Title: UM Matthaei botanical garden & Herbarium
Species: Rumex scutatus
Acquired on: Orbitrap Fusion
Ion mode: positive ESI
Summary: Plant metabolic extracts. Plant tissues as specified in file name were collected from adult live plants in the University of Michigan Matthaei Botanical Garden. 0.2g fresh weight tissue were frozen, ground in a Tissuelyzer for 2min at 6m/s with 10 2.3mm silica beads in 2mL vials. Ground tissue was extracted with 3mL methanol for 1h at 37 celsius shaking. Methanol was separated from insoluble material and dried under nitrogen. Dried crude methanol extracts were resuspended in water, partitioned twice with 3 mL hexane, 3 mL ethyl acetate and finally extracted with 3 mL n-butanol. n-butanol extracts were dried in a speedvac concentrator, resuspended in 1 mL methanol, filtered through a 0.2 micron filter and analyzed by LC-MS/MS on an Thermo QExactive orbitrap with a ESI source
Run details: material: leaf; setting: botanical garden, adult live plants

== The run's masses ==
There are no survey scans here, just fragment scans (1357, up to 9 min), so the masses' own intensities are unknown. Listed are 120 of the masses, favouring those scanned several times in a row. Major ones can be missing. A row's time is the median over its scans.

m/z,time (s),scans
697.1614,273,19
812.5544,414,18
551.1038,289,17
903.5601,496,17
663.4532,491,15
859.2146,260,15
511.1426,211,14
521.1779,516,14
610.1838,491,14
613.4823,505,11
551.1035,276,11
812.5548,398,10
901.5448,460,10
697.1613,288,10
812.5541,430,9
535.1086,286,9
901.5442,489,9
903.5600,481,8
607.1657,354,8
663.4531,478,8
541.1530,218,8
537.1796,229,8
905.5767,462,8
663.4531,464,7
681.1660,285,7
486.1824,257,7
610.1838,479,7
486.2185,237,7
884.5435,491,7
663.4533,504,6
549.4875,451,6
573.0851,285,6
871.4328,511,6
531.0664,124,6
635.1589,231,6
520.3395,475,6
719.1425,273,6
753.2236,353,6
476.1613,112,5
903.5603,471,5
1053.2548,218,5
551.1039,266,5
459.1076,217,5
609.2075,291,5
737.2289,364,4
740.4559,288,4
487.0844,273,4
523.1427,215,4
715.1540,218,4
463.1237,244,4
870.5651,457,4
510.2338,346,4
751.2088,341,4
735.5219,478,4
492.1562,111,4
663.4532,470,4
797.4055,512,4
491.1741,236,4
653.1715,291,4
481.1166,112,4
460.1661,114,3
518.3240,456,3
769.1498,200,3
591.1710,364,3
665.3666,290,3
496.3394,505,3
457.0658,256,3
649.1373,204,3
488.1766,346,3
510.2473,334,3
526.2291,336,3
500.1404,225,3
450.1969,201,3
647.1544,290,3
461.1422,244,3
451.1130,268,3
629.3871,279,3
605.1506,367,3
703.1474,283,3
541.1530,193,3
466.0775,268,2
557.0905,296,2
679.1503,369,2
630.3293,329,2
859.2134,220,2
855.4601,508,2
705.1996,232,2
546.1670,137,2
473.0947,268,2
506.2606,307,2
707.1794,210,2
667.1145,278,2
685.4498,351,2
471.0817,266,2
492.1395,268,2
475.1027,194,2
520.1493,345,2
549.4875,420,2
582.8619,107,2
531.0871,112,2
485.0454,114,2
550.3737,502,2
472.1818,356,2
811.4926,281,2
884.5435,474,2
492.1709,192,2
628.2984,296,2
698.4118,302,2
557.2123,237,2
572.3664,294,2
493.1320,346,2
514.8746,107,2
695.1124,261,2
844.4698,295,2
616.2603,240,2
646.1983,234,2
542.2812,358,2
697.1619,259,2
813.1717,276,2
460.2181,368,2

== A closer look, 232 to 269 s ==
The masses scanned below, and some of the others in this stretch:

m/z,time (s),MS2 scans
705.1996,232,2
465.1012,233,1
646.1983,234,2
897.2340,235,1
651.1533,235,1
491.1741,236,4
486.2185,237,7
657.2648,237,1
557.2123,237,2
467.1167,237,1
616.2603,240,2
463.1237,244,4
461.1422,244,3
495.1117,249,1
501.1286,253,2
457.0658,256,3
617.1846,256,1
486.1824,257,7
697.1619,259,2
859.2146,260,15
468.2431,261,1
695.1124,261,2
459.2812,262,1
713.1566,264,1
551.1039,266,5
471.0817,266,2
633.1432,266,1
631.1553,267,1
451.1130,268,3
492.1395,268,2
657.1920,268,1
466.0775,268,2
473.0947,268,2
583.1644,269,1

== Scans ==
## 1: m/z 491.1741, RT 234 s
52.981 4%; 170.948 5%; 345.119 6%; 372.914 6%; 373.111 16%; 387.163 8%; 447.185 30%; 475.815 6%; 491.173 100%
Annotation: Ion formula probably C19H32NaO13+. (p = 0.53)

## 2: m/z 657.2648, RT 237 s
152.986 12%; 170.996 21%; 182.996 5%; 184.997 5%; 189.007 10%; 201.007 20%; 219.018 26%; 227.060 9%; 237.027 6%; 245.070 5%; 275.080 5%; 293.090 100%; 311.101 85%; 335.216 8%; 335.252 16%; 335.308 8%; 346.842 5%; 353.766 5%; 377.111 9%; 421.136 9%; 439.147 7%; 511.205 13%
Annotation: Ion formula probably C33H41N2O12+. Another ion of the same compound would help confirm this. (p = 0.62)

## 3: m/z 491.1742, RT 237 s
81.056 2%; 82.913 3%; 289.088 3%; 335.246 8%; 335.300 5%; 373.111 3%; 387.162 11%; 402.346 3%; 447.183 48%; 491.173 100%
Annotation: Ion formula probably C19H32NaO13+. (p = 0.53)

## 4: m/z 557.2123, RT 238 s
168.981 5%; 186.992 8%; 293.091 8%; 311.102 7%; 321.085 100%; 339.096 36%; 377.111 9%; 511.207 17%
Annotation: Ion formula probably C28H33N2O10+. A better scan would help confirm this. (p = 0.75)

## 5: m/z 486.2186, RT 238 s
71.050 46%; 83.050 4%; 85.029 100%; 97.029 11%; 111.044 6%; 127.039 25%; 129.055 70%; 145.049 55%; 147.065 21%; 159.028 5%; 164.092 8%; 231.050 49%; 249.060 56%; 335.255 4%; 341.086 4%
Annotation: C19H36NO13+; most likely C19H32O13 as [M+NH4]+. No structure assigned. (p = 0.99)

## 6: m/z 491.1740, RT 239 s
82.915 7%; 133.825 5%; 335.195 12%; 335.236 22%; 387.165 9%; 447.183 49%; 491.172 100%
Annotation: Elutes with scan 5, and the two masses fit one molecule, C19H32O13, as [M+NH4]+ there and [M+Na]+ here. That would make the ion C19H32NaO13+.

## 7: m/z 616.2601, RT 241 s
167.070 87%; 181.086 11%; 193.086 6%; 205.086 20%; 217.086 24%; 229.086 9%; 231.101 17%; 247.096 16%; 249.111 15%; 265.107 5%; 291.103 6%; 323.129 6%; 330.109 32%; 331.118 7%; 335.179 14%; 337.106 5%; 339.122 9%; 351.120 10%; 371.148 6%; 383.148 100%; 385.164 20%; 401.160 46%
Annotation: C28H42NO14+; most likely C28H38O14 as [M+NH4]+. No structure assigned. (p = 0.98)

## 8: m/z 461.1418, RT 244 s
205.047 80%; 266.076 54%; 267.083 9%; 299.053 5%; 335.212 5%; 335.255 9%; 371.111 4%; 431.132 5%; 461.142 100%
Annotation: C21H26NaO10+; most likely C21H26O10 as [M+Na]+. No structure assigned. (p = 0.87).
Structure candidates for C21H26O10 [M+Na]+, most likely first: COc1cc(C(=O)C(CO)Oc2c(OC)cc(C(O)C(O)CO)cc2OC)ccc1O (in silico) (23%); other (77%)

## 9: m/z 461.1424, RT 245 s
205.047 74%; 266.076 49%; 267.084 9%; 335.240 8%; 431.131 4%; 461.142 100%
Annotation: C21H26NaO10+; most likely C21H26O10 as [M+Na]+. No structure assigned. (p = 0.88).
Structure candidates for C21H26O10 [M+Na]+, most likely first: COc1cc(C(=O)C(CO)Oc2c(OC)cc(C(O)C(O)CO)cc2OC)ccc1O (in silico) (23%); other (77%)

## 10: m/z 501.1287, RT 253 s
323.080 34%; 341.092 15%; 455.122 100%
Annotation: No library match. Candidate ion formulas, none certain: C19H25N4O10S+, score 0.36. Precursor loses CH2O2 to 455.122.

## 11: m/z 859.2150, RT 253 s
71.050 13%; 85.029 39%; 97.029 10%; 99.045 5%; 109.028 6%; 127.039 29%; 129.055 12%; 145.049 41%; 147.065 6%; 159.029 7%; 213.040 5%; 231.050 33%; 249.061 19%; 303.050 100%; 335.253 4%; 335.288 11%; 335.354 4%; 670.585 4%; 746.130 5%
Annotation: C36H43O24+; most likely C36H42O24 as [M+H]+. No structure assigned. (p = 0.97).
Structure candidates for C36H42O24 [M+H]+, most likely first: CC1OC(OCC2OC(Oc3c(-c4ccc(O)c(O)c4)oc4cc(O)cc(O)c4c3=O)C(OC3OC(COC(=O)CC(=O)O)C(O)C(O)C3O)C(O)C2O)C(O)C(O)C1O (in silico) (6%); CC1OC(OC2C(Oc3c(-c4ccc(O)c(O)c4)oc4cc(O)cc(O)c4c3=O)OC(COC3OC(COC(=O)CC(=O)O)C(O)C(O)C3O)C(O)C2O)C(O)C(O)C1O (in silico) (4%); other (90%)

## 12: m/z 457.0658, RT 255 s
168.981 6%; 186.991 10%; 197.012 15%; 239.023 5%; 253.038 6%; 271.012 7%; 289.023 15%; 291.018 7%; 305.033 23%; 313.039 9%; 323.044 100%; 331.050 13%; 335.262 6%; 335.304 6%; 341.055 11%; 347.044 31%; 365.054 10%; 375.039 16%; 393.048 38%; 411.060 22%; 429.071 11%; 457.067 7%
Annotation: Likely metal adduct ion. (p = 0.74)

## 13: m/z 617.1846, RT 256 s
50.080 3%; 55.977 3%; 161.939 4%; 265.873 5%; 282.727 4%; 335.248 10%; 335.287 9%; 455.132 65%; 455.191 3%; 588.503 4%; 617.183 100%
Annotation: Ion formula probably C28H34NaO14+. (p = 0.69)

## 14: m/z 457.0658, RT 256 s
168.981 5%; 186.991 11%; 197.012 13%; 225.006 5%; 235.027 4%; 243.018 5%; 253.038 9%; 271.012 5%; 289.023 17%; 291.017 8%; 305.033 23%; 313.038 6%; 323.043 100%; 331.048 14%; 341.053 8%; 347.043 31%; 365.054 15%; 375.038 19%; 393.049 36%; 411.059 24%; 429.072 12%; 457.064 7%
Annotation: Likely metal adduct ion. (p = 0.74)

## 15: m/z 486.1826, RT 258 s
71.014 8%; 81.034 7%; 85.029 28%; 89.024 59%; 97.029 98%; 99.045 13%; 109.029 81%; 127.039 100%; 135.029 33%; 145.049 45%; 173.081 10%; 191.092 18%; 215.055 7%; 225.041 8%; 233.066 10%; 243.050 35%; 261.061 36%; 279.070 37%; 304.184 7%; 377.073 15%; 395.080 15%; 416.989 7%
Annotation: C18H32NO14+; most likely C18H28O14 as [M+NH4]+. No structure assigned. (p = 0.98)

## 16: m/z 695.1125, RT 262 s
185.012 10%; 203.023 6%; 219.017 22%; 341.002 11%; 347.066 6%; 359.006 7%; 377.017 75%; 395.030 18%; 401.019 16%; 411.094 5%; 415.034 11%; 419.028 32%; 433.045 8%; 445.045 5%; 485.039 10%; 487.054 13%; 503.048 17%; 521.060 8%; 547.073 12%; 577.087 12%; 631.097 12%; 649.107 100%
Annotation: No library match. Formula: undetermined. Precursor loses CH2O2 to 649.107, CH2O2 + H2O to 631.097.

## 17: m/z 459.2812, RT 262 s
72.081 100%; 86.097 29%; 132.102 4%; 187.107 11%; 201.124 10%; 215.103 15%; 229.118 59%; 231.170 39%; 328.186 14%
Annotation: C21H39N4O7+; most likely C21H38N4O7 as [M+H]+. No structure assigned. (p = 0.97)

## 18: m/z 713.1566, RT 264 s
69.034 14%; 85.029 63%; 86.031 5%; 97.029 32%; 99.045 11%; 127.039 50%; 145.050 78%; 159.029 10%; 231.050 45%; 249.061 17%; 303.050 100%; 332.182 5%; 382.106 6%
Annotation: C30H33O20+; most likely C30H32O20 as [M+H]+. No structure assigned. (p = 0.97)

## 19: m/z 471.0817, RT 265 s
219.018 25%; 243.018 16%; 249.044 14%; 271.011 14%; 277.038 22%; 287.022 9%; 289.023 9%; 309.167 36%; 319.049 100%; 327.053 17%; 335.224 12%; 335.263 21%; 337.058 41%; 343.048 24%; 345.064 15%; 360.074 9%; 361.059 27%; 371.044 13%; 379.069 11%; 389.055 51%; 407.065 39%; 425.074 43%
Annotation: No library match. Candidate ion formulas, none certain: C16H23O14S+, score 0.55. If right, neutral C16H22O14S, [M+H]+. Precursor loses CH2O2 + H2O to 407.065.

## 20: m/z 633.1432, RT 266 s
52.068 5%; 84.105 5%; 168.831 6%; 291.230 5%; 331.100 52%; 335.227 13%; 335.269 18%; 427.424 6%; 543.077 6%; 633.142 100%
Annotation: Tentatively RUTIN, CC1OC(OCC2OC(Oc3c(-c4ccc(O)c(O)c4)oc4cc(O)cc(O)c4c3=O)C(O)C(O)C2O)C(O)C(O)C1O or a related isomer (C27H30O16, [M+Na]+).

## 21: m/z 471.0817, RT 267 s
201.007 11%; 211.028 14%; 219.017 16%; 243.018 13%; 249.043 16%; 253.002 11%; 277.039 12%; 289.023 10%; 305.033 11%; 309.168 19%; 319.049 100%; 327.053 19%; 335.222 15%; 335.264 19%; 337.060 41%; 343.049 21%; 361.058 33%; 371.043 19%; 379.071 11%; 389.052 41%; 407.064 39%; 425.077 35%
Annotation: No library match. Candidate ion formulas, none certain: C16H23O14S+, score 0.51. If right, neutral C16H22O14S, [M+H]+. Precursor loses CH2O2 to 425.077, CH2O2 + H2O to 407.064.

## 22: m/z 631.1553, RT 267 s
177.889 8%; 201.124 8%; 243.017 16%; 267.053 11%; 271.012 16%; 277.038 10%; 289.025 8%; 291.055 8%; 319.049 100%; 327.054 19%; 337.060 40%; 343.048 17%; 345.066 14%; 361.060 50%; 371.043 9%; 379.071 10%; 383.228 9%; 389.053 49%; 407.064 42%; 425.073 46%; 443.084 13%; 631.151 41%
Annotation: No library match. Candidate ion formulas, none certain: C32H27N2O12+, score 0.09.

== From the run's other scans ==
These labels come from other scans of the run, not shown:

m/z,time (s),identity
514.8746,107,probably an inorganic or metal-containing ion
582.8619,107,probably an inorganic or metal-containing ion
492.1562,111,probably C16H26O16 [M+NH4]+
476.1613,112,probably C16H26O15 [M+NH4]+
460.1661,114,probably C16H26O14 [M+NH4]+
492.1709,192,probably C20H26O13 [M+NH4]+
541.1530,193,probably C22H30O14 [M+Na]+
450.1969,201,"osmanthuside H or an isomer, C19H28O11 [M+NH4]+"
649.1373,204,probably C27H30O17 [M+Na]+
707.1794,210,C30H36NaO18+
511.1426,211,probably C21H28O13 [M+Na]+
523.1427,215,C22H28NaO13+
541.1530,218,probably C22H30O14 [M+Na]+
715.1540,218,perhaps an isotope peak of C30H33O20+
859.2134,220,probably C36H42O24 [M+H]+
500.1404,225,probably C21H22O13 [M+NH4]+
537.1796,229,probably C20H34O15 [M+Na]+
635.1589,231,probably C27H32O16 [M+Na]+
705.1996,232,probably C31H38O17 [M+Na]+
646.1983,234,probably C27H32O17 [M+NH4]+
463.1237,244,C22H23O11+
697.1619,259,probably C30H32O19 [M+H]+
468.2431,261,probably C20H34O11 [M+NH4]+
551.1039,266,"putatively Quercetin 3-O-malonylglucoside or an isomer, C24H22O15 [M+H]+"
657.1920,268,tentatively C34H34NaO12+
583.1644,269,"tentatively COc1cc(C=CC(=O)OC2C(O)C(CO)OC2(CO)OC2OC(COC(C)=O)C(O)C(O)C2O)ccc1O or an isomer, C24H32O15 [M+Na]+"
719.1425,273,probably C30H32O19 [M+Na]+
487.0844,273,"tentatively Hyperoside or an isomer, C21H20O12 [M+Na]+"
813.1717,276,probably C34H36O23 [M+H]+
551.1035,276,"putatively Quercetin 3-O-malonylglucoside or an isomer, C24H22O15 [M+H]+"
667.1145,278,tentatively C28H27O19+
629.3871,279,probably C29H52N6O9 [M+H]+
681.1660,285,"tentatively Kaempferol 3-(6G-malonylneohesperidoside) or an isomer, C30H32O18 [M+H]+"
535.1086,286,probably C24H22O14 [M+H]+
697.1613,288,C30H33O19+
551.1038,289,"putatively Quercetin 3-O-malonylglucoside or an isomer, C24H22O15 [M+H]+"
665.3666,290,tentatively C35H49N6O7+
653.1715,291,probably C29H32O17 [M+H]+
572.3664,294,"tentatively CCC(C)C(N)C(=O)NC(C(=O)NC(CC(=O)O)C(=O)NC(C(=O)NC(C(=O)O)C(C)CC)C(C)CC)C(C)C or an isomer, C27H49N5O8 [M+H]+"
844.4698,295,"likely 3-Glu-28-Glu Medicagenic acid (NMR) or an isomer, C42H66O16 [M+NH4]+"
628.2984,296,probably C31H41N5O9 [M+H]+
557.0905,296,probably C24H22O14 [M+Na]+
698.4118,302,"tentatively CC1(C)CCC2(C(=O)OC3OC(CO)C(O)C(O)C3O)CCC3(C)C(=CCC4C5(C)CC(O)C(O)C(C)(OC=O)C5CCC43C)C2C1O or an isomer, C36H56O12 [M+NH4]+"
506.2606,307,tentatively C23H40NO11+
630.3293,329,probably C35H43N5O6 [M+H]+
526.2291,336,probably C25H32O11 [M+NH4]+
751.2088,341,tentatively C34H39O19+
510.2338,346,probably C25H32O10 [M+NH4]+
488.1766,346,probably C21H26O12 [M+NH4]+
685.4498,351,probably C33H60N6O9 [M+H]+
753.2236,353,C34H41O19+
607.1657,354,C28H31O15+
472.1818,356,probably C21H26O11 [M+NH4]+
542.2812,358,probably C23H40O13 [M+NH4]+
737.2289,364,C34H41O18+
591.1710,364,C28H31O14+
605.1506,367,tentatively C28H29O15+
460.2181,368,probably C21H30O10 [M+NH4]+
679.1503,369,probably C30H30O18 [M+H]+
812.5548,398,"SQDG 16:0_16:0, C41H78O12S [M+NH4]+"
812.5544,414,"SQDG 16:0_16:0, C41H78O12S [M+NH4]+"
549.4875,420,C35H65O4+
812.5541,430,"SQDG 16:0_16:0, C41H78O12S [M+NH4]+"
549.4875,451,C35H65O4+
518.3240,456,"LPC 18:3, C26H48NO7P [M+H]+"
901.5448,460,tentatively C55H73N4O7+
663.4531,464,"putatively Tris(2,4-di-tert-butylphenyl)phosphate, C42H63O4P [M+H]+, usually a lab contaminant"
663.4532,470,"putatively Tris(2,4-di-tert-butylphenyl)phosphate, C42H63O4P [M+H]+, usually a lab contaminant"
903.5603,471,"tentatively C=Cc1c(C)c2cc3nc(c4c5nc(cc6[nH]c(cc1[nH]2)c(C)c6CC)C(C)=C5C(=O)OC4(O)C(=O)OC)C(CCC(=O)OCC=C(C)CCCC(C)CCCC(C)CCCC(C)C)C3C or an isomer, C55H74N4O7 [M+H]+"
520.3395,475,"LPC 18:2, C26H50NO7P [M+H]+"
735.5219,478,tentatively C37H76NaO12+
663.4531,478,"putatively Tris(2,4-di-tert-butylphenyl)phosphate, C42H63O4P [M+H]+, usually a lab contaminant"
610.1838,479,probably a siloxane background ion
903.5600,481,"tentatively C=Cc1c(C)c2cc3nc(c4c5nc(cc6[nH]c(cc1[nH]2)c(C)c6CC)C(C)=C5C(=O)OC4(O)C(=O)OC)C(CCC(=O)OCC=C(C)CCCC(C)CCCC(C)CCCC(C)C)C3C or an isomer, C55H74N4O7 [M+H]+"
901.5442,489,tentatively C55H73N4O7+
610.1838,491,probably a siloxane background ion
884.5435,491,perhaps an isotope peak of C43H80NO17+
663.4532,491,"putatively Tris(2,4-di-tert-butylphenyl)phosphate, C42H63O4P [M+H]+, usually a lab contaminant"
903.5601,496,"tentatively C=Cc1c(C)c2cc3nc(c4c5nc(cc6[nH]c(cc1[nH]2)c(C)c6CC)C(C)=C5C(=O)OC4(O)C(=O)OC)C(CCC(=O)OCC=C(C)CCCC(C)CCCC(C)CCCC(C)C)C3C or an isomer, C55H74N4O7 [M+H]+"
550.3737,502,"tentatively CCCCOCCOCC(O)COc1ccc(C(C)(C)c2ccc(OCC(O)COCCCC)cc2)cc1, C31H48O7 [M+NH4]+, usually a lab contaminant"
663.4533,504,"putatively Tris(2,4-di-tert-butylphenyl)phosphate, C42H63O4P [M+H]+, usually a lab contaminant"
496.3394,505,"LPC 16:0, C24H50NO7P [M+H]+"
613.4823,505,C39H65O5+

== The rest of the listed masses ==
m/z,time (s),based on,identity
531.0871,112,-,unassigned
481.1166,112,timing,probably [M+Na]+ of the molecule that gives 476.1613 (C16H26O15)
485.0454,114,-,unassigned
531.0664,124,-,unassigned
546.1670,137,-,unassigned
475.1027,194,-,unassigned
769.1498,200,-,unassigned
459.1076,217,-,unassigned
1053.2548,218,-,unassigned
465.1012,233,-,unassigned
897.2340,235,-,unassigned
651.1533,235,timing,probably [M+Na]+ of the molecule that gives 646.1983 (C27H32O17)
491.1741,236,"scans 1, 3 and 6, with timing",probably [M+Na]+ of the molecule that gives 486.2185 (C19H32O13)
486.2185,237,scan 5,probably C19H32O13 [M+NH4]+
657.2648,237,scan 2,tentatively C33H41N2O12+
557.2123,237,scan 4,tentatively C28H33N2O10+
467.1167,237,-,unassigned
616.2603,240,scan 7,probably C28H38O14 [M+NH4]+
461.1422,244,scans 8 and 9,probably C21H26O10 [M+Na]+
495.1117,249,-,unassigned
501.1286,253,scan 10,unassigned
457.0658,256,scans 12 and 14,probably a metal adduct ion
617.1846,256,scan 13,tentatively C28H34NaO14+
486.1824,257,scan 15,probably C18H28O14 [M+NH4]+
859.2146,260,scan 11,probably C36H42O24 [M+H]+
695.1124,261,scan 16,unassigned
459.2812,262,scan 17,probably C21H38N4O7 [M+H]+
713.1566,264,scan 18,probably C30H32O20 [M+H]+
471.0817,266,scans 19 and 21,unassigned
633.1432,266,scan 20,"tentatively RUTIN or an isomer, C27H30O16 [M+Na]+"
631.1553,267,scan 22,unassigned
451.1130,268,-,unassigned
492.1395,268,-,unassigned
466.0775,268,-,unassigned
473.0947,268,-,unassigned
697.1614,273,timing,probably [M+H]+ of the molecule that gives 719.1425 (C30H32O19)
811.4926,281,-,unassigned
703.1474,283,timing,probably [M+Na]+ of the molecule that gives 681.1660 (tentatively Kaempferol 3-(6G-malonylneohesperidoside) or an isomer)
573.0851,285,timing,probably [M+Na]+ of the molecule that gives 551.1038 (putatively Quercetin 3-O-malonylglucoside or an isomer)
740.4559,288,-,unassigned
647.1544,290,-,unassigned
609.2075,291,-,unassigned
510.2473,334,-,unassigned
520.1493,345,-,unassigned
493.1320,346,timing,probably [M+Na]+ of the molecule that gives 488.1766 (C21H26O12)
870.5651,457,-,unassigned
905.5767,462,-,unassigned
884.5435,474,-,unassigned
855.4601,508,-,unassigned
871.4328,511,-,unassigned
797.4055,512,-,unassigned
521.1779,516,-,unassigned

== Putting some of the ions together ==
- At 112 s, 2 masses probably come from one molecule, C16H26O15: 476.1613 [M+NH4]+ and 481.1166 [M+Na]+.
- At 234 s, 2 masses probably come from one molecule, C27H32O17: 646.1983 [M+NH4]+ and 651.1533 [M+Na]+.
- At 237 s, 2 masses probably come from one molecule, C19H32O13: 486.2185 [M+NH4]+ and 491.1741 [M+Na]+.
- At 273 s, 2 masses probably come from one molecule, C30H32O19: 719.1425 [M+Na]+ and 697.1614 [M+H]+.
- At 285 s, 2 masses probably come from one molecule, tentatively Kaempferol 3-(6G-malonylneohesperidoside) or an isomer (C30H32O18): 681.1660 [M+H]+ and 703.1474 [M+Na]+.
- At 289 s, 2 masses probably come from one molecule, putatively Quercetin 3-O-malonylglucoside or an isomer (C24H22O15): 551.1038 [M+H]+ and 573.0851 [M+Na]+.
- At 346 s, 2 masses probably come from one molecule, C21H26O12: 488.1766 [M+NH4]+ and 493.1320 [M+Na]+.